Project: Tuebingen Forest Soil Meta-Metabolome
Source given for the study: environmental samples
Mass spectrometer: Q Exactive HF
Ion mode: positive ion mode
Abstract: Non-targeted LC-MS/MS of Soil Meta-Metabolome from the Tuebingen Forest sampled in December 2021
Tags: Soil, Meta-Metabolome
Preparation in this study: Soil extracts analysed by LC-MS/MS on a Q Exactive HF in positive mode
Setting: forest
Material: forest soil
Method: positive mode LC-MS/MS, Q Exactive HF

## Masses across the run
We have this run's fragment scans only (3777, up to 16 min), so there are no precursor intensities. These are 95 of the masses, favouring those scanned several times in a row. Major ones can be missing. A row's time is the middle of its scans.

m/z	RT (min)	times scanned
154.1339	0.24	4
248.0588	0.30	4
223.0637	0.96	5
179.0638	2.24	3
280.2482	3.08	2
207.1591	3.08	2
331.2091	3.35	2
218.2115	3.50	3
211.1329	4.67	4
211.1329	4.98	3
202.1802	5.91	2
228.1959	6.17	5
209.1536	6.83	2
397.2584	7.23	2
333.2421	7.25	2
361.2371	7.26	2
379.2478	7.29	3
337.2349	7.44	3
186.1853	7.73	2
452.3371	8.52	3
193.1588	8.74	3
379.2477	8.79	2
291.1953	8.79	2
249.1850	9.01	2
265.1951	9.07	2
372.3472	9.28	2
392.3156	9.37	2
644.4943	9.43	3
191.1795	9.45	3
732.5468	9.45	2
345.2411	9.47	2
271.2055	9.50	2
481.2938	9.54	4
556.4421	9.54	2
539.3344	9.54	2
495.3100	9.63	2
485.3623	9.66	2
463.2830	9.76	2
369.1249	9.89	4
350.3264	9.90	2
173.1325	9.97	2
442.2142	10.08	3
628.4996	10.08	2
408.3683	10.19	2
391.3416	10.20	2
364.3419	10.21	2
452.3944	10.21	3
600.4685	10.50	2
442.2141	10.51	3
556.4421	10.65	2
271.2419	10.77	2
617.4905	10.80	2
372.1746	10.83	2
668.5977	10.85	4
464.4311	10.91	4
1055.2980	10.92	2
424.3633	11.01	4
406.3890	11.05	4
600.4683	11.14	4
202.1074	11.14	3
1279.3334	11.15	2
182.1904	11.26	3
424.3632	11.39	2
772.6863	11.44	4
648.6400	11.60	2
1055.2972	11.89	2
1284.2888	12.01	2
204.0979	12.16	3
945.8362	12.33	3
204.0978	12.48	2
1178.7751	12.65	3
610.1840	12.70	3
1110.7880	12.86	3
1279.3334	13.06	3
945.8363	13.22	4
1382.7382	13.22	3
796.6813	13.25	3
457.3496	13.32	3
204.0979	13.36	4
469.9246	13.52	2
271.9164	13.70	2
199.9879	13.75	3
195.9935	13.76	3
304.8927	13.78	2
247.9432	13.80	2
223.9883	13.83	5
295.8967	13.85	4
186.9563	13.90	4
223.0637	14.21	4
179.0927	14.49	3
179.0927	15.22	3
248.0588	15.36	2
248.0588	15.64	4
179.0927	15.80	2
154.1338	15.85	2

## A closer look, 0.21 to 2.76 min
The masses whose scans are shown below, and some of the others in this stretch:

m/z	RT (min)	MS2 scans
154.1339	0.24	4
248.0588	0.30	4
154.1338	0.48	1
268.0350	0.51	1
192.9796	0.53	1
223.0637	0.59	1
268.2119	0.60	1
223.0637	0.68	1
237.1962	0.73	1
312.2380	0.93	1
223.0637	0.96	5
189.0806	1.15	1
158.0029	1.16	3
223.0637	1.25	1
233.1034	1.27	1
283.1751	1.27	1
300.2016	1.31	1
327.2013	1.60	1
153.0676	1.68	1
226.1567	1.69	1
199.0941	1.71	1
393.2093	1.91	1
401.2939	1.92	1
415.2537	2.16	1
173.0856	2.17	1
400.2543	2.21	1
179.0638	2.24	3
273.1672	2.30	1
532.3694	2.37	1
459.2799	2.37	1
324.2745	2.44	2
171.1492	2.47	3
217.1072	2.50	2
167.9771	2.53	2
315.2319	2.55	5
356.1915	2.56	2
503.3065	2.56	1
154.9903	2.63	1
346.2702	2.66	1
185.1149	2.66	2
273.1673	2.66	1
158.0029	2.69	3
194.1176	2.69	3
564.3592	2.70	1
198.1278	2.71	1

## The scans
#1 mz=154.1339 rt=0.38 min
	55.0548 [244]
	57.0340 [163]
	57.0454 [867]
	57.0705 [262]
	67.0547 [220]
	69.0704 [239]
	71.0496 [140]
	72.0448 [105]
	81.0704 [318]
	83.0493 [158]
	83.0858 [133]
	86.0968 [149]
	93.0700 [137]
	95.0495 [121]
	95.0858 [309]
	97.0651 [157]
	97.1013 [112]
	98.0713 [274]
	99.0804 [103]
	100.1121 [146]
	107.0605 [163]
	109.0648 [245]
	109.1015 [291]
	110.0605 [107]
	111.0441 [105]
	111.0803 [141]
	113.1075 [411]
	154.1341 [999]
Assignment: The ion is C8H16N3+.
Fragment ions:
  154.1341 C8H16N3+ (precursor)
  113.1075 C6H13N2+ (C2H3N lost)
  100.1121 C6H14N+ (C2H2N2 lost)
  98.0713 C4H8N3+ (C4H8 lost)
  97.1013 C7H13+ (CH3N3 lost)
  95.0858 C7H11+ (CH5N3 lost)
  93.0700 C7H9+ (CH7N3 lost)
  86.0968 C5H12N+ (C3H4N2 lost)
  83.0858 C6H11+ (C2H5N3 lost)
  81.0704 C6H9+ (C2H7N3 lost)
  69.0704 C5H9+ (C3H7N3 lost)
  67.0547 C5H7+ (C3H9N3 lost)
  57.0705 C4H9+ (C4H7N3 lost)
  57.0454 C2H5N2+ (C6H11N lost)
  55.0548 C4H7+ (C4H9N3 lost)

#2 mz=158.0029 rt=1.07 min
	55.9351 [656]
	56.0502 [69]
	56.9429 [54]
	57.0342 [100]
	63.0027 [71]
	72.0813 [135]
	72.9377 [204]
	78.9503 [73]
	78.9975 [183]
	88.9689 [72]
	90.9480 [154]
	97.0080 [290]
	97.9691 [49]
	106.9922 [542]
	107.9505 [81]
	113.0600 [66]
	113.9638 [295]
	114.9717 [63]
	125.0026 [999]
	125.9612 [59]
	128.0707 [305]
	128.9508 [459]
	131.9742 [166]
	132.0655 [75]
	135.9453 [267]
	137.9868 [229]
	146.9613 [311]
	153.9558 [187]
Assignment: No confident match or formula.

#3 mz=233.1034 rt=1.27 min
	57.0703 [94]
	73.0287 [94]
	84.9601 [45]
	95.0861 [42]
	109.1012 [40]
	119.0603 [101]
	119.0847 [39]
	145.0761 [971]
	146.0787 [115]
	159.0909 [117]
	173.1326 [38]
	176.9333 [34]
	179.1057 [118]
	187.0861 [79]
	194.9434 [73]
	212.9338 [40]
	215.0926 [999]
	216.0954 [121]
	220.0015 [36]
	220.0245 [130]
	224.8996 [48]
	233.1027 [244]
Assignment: Ion C11H13N4O2+, likely [M+H]+ of C11H12N4O2; structure open.
Structure candidates for C11H12N4O2 [M+H]+, most likely first:
  3-[1-(4-aminophenyl)triazol-4-yl]propanoic acid, Nc1ccc(-n2cc(CCC(=O)O)nn2)cc1: 11%
  something else: 89%
Fragment ions:
  233.1027 C11H13N4O2+ (precursor)
  215.0926 C11H11N4O+ (H2O lost)
  179.1057 C9H13N3O+•
  145.0761 C9H9N2+ (C2H4N2O2 lost)
  119.0603 C7H7N2+
  109.1012 C8H13+
  95.0861 C7H11+
  73.0287 C3H5O2+
  57.0703 C4H9+

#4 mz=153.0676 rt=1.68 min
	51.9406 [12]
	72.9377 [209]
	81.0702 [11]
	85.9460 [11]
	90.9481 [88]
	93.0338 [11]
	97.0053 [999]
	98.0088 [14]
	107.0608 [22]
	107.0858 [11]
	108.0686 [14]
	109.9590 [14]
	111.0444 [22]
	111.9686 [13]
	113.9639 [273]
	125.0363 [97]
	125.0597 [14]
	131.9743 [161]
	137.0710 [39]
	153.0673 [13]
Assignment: Ion C5H14O3P+, likely [M+H]+ of C5H13O3P; structure open.
Structure candidates for C5H13O3P [M+H]+, most likely first:
  1-[ethoxy(methyl)phosphoryl]oxyethane, CCOP(C)(=O)OCC: 41%
  2,2-dimethylpropylphosphonic acid, CC(C)(C)CP(=O)(O)O: 3%
  something else: 56%
Fragment ions:
  153.0673 C5H14O3P+ (precursor)
  125.0363 C3H10O3P+ (C2H4 lost)
  97.0053 CH6O3P+ (C4H8 lost)

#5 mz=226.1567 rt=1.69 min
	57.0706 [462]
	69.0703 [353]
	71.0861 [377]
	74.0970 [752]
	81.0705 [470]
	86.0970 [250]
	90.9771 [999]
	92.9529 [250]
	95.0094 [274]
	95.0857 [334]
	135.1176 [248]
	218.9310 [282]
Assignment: By mass alone: 135.1176 C10H15+, 95.0857 C7H11+, 86.0970 C5H12N+, 81.0705 C6H9+, 74.0970 C4H12N+, 71.0861 C5H11+, 69.0703 C5H9+. Often a marker: 86.0970 (leucine or isoleucine immonium); isomers are possible.

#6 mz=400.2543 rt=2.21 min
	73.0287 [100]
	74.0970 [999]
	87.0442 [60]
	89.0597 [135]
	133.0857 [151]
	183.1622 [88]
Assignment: Tentative composition C17H38NO9+. The call may need more than this one scan.
Fragment ions:
  133.0857 C6H13O3+
  89.0597 C4H9O2+
  87.0442 C4H7O2+
  73.0287 C3H5O2+

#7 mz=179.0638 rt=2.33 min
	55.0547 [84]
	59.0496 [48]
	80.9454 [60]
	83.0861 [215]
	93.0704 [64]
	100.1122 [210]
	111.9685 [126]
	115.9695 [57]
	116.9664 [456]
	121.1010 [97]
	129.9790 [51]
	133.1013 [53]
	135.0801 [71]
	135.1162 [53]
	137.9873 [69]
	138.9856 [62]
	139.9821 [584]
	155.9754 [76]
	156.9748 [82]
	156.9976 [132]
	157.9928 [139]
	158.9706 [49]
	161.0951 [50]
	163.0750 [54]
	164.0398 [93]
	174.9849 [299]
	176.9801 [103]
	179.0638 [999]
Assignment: By mass alone: 93.0704 C7H9+.

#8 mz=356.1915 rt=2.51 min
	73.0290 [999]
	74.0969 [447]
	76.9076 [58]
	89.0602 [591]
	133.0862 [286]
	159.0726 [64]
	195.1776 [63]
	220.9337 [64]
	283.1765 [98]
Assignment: Tentative composition C14H30NO9+.
Fragment ions:
  283.1765 C12H27O7+ (C2H3NO2 lost)
  133.0862 C6H13O3+
  89.0602 C4H9O2+
  73.0290 C3H5O2+

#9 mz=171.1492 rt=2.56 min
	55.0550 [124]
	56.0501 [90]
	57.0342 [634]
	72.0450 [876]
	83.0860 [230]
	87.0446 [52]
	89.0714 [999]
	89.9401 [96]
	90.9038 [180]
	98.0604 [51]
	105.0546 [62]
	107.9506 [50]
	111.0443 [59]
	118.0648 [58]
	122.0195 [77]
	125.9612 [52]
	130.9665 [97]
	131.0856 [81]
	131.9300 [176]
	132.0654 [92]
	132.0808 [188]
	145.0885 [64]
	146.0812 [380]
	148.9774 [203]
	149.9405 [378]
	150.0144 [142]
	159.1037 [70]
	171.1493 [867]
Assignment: Ion C9H19N2O+, likely [M+H]+ of C9H18N2O; structure open.
Fragment ions:
  171.1493 C9H19N2O+ (precursor)
  98.0604 C5H8NO+ (C4H11N lost)
  89.0714 C3H9N2O+ (C6H10 lost)
  83.0860 C6H11+ (C3H8N2O lost)
  72.0450 C3H6NO+ (C6H13N lost)
  57.0342 C3H5O+
  56.0501 C3H6N+
  55.0550 C4H7+

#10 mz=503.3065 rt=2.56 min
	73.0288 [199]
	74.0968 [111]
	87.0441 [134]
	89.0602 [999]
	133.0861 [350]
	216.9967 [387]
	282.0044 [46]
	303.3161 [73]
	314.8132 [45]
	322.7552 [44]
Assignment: Likely undecaethylene glycol, OCCOCCOCCOCCOCCOCCOCCOCCOCCOCCOCCO (C22H46O12, [M+H]+). Likely class: Organooxygen compounds.
Structure candidates for C22H46O12 [M+H]+, most likely first:
  undecaethylene glycol, OCCOCCOCCOCCOCCOCCOCCOCCOCCOCCOCCO: 82%
  something else: 18%
Fragment ions:
  133.0861 C6H13O3+ (*CCOCCOCCO)
  89.0602 C4H9O2+ (*CCOCCO)
  87.0441 C4H7O2+
  73.0288 C3H5O2+

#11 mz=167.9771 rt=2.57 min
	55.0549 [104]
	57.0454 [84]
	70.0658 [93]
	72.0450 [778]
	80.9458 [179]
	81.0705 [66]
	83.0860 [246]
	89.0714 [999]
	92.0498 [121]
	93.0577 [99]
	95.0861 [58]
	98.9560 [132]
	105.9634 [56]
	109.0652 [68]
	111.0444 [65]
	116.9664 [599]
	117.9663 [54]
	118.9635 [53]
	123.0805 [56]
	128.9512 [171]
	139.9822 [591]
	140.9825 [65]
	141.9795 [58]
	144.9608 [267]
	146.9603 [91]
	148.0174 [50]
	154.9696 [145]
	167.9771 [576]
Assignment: Mass differences fit CO to 139.9822.

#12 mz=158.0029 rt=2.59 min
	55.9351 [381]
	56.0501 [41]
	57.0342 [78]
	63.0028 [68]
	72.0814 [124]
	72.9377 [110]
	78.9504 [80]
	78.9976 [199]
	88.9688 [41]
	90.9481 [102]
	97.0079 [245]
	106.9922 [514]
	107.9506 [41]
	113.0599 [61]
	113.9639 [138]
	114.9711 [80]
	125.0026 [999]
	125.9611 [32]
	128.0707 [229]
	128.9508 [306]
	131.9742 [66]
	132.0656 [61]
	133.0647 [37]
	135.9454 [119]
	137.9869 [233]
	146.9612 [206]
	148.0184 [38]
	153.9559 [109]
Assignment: Unknown.

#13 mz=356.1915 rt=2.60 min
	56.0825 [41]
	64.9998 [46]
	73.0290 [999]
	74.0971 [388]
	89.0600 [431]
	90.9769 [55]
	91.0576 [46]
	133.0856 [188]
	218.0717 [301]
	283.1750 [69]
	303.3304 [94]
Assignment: Tentative composition C14H30NO9+.
Fragment ions:
  283.1750 C12H27O7+ (C2H3NO2 lost)
  133.0856 C6H13O3+
  89.0600 C4H9O2+
  73.0290 C3H5O2+

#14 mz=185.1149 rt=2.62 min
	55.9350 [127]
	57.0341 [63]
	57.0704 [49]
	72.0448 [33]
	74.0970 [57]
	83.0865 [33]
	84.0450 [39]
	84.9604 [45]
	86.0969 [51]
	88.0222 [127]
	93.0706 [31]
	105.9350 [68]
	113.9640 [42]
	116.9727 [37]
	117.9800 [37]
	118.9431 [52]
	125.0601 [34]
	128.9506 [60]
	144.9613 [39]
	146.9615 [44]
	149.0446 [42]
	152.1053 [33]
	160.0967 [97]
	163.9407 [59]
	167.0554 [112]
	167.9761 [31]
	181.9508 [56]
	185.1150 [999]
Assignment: Reads as inorganic or metal-containing ion. A better scan would help confirm this.

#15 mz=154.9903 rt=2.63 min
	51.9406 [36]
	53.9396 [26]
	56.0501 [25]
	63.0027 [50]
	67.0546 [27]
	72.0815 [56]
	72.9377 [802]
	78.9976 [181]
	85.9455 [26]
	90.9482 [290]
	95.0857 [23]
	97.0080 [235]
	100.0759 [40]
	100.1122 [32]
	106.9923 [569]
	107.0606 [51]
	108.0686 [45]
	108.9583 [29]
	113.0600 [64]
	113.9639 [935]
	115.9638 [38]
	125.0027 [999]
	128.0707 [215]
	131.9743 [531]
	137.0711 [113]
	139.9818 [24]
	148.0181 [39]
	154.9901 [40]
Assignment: Probably not a sample metabolite as such: iron adduct ion, FeC4H7N2O+.

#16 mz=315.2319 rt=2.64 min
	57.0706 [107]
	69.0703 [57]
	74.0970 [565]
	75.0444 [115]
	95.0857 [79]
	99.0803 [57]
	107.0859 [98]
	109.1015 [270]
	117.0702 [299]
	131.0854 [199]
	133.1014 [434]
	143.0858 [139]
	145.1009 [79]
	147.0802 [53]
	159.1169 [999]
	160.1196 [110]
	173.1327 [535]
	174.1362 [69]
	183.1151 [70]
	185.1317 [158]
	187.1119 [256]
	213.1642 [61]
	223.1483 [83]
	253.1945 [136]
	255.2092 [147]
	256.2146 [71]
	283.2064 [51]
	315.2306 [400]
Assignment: Tentatively Methyl dehydroabietate, COC(=O)C1(C)CCCC2(C)c3ccc(C(C)C)cc3CCC12 or a related isomer (C21H30O2, [M+H]+). Likely class: Prenol lipids.
Structure candidates for C21H30O2 [M+H]+, most likely first:
  Methyl dehydroabietate, COC(=O)C1(C)CCCC2(C)c3ccc(C(C)C)cc3CCC12: 27%
  something else: 73%
Fragment ions:
  315.2306 C21H31O2+ (precursor)
  283.2064 C20H27O+ (CH4O lost)
  213.1642 C16H21+
  187.1119 C13H15O+
  173.1327 C13H17+
  159.1169 C12H15+
  147.0802 C10H11O+
  145.1009 C11H13+
  143.0858 C11H11+
  133.1014 C10H13+
  131.0854 C10H11+
  117.0702 C9H9+
  109.1015 C8H13+
  107.0859 C8H11+
  99.0803 C6H11O+
  95.0857 C7H11+
  75.0444 C3H7O2+
  69.0703 C5H9+
  57.0706 C4H9+

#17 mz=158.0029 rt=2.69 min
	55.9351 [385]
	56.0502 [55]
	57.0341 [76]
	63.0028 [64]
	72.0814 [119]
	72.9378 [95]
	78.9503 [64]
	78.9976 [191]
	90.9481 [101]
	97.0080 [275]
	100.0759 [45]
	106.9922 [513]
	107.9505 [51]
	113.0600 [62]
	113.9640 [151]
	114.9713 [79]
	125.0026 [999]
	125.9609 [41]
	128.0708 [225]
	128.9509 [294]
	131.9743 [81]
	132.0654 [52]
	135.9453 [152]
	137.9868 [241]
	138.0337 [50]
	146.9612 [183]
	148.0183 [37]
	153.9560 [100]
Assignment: Not annotated.

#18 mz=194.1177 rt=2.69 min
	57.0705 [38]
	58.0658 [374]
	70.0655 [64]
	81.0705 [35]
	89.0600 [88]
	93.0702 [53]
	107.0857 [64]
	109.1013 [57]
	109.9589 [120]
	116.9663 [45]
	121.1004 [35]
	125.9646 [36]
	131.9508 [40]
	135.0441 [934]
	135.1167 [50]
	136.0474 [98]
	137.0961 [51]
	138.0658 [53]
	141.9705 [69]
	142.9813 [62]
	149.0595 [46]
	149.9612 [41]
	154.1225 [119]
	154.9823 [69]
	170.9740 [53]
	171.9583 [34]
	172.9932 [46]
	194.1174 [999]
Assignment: Ion C11H16NO2+, likely [M+H]+ of C11H15NO2; structure open.
Structure candidates for C11H15NO2 [M+H]+, most likely first:
  1,3-Benzodioxolylbutanamine, CCC(N)Cc1ccc2c(c1)OCO2: 12%
  CNC(C)Cc1cccc(C(=O)O)c1 (in silico): 3%
  something else: 85%
Fragment ions:
  194.1174 C11H16NO2+ (precursor)
  149.0595 C9H9O2+ (C2H7N lost)
  137.0961 C9H13O+ (C2H3NO lost)
  135.1167 C10H15+ (CHNO2 lost)
  135.0441 C8H7O2+ (C3H9N lost)
  109.1013 C8H13+ (C3H3NO2 lost)
  107.0857 C8H11+ (C3H5NO2 lost)
  93.0702 C7H9+
  70.0655 C4H8N+
  58.0658 C3H8N+
  57.0705 C4H9+

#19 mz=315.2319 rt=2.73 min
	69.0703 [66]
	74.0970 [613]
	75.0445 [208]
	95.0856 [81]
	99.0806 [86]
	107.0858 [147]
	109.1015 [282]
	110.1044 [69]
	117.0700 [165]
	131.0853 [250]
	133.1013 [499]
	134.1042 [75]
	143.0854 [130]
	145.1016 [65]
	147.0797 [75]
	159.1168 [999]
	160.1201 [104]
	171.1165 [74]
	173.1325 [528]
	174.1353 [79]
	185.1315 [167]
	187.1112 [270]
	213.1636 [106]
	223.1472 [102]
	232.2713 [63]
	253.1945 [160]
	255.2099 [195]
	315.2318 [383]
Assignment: Tentatively Methyl dehydroabietate, COC(=O)C1(C)CCCC2(C)c3ccc(C(C)C)cc3CCC12 or a related isomer (C21H30O2, [M+H]+). Likely class: Prenol lipids.
Structure candidates for C21H30O2 [M+H]+, most likely first:
  Methyl dehydroabietate, COC(=O)C1(C)CCCC2(C)c3ccc(C(C)C)cc3CCC12: 27%
  something else: 73%
Fragment ions:
  315.2318 C21H31O2+ (precursor)
  213.1636 C16H21+
  187.1112 C13H15O+
  173.1325 C13H17+
  171.1165 C13H15+
  159.1168 C12H15+
  145.1016 C11H13+
  143.0854 C11H11+
  133.1013 C10H13+
  131.0853 C10H11+
  117.0700 C9H9+
  109.1015 C8H13+
  107.0858 C8H11+
  99.0806 C6H11O+
  95.0856 C7H11+
  75.0445 C3H7O2+
  69.0703 C5H9+

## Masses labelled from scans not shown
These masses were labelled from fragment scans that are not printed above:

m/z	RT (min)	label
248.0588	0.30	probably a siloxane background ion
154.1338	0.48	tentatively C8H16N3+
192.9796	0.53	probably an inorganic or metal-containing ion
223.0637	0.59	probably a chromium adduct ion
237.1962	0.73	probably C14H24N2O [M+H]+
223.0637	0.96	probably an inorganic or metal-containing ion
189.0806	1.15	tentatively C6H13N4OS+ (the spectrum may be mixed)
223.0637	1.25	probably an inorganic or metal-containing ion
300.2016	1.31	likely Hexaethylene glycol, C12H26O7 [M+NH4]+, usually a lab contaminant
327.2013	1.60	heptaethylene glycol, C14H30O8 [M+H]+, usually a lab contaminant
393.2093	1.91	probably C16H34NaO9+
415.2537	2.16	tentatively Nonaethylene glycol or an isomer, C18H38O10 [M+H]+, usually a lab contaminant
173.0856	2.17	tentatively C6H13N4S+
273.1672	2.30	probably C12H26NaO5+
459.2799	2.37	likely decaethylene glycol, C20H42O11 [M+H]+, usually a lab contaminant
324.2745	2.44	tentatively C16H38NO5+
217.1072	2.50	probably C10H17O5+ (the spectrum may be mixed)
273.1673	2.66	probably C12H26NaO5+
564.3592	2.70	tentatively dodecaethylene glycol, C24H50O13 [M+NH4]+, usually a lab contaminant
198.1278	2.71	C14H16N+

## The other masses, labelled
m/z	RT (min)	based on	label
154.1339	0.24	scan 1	C8H16N3+
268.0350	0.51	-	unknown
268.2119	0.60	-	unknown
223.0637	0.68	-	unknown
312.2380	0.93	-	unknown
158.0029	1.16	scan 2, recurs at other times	unknown (perhaps background, or a peak's tail)
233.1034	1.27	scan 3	probably C11H12N4O2 [M+H]+
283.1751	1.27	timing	probably [M+H]+ of the molecule that gives 300.2016 (likely Hexaethylene glycol), usually a lab contaminant
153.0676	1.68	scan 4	probably C5H13O3P [M+H]+
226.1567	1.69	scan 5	unknown
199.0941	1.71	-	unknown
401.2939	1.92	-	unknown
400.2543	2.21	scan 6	tentatively C17H38NO9+
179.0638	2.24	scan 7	unknown
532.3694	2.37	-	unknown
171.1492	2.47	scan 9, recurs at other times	probably C9H18N2O [M+H]+ (perhaps background, or a peak's tail)
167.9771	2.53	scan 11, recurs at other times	unknown (perhaps background, or a peak's tail)
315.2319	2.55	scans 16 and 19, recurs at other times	tentatively Methyl dehydroabietate or an isomer, C21H30O2 [M+H]+ (perhaps background, or a peak's tail)
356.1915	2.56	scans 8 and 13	tentatively C14H30NO9+
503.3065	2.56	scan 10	likely undecaethylene glycol, C22H46O12 [M+H]+, usually a lab contaminant
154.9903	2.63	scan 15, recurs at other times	probably an iron adduct ion (perhaps background, or a peak's tail)
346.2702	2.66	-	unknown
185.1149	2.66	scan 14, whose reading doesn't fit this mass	unknown
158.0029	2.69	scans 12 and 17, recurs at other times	unknown (perhaps background, or a peak's tail)
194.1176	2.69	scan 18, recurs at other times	probably C11H15NO2 [M+H]+ (perhaps background, or a peak's tail)

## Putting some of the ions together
- At 1.31 min, 2 masses probably come from one molecule, likely Hexaethylene glycol (C12H26O7), usually a lab contaminant: 300.2016 [M+NH4]+ and 283.1751 [M+H]+.